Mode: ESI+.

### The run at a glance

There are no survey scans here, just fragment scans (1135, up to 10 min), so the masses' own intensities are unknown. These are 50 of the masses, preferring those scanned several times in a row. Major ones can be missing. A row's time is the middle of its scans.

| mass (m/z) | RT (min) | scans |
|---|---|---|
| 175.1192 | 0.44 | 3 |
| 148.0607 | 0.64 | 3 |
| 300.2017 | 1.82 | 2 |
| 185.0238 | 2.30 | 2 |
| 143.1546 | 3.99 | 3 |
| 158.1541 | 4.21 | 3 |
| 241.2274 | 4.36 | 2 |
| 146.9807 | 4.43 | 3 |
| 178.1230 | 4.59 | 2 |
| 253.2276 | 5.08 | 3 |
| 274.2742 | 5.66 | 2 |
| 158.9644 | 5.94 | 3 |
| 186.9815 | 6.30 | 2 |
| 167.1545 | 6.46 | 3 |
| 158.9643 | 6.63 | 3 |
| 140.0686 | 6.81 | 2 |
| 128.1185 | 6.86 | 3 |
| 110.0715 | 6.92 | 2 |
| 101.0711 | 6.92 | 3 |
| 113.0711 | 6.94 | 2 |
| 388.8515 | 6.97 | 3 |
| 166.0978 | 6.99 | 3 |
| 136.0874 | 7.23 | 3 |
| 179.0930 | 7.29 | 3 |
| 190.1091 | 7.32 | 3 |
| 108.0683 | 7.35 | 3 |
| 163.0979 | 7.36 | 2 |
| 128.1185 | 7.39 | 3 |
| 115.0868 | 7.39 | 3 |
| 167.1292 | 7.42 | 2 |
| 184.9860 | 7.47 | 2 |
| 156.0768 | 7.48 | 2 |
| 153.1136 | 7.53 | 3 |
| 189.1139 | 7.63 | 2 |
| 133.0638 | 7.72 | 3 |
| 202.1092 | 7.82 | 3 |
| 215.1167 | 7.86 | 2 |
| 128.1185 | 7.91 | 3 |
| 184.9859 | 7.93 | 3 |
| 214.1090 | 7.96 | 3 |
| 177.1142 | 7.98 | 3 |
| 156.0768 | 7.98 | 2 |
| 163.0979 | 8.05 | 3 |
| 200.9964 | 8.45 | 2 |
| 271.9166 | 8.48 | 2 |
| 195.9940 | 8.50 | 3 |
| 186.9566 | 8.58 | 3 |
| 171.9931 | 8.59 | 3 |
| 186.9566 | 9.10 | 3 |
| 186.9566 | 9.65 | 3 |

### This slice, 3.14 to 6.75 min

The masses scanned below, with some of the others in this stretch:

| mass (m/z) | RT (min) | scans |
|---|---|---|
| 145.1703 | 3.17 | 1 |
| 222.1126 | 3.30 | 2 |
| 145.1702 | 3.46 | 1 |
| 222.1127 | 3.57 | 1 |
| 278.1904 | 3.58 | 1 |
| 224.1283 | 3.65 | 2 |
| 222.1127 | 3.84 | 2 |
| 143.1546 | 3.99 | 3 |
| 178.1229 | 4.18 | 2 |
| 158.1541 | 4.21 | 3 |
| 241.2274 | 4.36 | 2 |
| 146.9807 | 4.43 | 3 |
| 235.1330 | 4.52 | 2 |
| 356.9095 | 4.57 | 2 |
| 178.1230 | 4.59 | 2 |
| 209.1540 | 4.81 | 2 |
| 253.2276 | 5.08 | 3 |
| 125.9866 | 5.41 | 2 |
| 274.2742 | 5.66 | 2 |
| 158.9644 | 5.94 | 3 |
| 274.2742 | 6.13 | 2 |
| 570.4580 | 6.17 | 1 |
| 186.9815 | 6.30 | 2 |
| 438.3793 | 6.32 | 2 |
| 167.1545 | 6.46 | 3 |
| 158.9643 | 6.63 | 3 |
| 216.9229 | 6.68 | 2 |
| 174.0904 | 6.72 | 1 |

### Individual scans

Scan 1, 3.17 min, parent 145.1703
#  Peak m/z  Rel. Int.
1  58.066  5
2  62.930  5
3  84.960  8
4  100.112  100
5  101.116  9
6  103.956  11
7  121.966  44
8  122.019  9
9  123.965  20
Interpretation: C8H21N2+; most likely C8H20N2 as [M+H]+. No structure assigned. Likely class: Organonitrogen compounds.
Ranked candidates for C8H20N2 [M+H]+:
- N,N'-diethylbutane-1,4-diamine, CCNCCCCNCC 32%
- other 68%

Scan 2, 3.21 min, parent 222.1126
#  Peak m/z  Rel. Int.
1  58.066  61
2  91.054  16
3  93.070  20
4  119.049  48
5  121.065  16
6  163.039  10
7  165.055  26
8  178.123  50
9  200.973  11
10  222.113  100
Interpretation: Composition C12H16NO3+; not identified further.

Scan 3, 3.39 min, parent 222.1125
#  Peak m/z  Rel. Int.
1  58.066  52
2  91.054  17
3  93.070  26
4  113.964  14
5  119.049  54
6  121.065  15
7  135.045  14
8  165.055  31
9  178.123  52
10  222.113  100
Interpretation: Composition C12H16NO3+; not identified further.

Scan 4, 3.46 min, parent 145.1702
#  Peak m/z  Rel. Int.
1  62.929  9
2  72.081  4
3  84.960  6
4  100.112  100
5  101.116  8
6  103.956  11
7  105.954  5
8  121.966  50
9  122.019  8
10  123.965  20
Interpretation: C8H21N2+; most likely C8H20N2 as [M+H]+. No structure assigned. Likely class: Organonitrogen compounds.
Ranked candidates for C8H20N2 [M+H]+:
- N,N'-diethylbutane-1,4-diamine, CCNCCCCNCC 32%
- other 68%

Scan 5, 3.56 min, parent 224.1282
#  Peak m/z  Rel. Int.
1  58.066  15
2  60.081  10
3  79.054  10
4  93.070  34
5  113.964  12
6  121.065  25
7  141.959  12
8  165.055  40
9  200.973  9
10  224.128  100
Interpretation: Composition C12H18NO3+; not identified further.

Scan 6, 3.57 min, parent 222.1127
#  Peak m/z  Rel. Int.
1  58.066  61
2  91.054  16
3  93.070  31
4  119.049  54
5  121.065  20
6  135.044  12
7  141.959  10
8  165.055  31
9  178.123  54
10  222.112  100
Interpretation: Composition C12H16NO3+; not identified further.

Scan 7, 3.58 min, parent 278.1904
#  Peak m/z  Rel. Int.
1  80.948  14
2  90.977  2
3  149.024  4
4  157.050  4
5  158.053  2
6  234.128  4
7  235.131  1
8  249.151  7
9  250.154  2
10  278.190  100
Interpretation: Composition C20H24N+; not identified further. A better scan would help confirm this.

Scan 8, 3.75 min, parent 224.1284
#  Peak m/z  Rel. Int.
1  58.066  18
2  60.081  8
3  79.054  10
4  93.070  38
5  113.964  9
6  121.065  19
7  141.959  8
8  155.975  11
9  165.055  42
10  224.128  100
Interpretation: Composition C12H18NO3+; not identified further.

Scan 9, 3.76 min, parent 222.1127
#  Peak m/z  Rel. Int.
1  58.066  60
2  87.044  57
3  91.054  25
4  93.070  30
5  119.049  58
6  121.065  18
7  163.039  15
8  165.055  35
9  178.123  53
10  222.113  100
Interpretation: Composition C12H16NO3+; not identified further.

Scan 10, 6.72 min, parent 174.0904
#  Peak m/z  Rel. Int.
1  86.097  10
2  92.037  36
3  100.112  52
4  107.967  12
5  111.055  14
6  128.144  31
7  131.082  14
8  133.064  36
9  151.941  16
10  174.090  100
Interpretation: Small ions: 100.112 C6H14N+, 86.097 C5H12N+. No formula scored well. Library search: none.

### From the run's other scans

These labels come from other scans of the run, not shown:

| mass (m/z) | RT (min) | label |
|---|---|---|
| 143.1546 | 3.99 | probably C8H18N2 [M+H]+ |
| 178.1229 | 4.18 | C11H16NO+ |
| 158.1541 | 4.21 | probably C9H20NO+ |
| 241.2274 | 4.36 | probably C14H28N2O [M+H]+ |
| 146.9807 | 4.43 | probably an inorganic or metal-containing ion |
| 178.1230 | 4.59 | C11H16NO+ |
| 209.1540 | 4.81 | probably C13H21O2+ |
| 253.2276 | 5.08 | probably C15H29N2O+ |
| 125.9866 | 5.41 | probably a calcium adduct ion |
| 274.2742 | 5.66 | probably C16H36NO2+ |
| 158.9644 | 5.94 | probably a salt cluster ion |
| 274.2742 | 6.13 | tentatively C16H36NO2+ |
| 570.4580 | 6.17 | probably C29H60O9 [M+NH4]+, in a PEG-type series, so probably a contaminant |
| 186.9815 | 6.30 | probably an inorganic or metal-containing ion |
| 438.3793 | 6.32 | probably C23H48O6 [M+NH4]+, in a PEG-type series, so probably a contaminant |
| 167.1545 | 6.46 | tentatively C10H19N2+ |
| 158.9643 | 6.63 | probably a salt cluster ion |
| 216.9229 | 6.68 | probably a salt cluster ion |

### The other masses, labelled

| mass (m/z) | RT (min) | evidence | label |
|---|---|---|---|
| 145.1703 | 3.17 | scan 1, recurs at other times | probably C8H20N2 [M+H]+ (perhaps background, or a peak's tail) |
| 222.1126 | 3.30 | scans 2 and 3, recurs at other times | C12H16NO3+ (perhaps background, or a peak's tail) |
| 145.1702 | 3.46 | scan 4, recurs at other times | probably C8H20N2 [M+H]+ (perhaps background, or a peak's tail) |
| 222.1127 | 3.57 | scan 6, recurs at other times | C12H16NO3+ (perhaps background, or a peak's tail) |
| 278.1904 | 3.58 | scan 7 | probably C20H24N+ |
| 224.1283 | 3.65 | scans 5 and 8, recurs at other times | C12H18NO3+ (perhaps background, or a peak's tail) |
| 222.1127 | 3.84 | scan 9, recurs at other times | C12H16NO3+ (perhaps background, or a peak's tail) |
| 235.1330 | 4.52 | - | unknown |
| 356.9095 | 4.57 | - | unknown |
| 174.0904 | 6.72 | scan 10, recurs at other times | unknown (perhaps background, or a peak's tail) |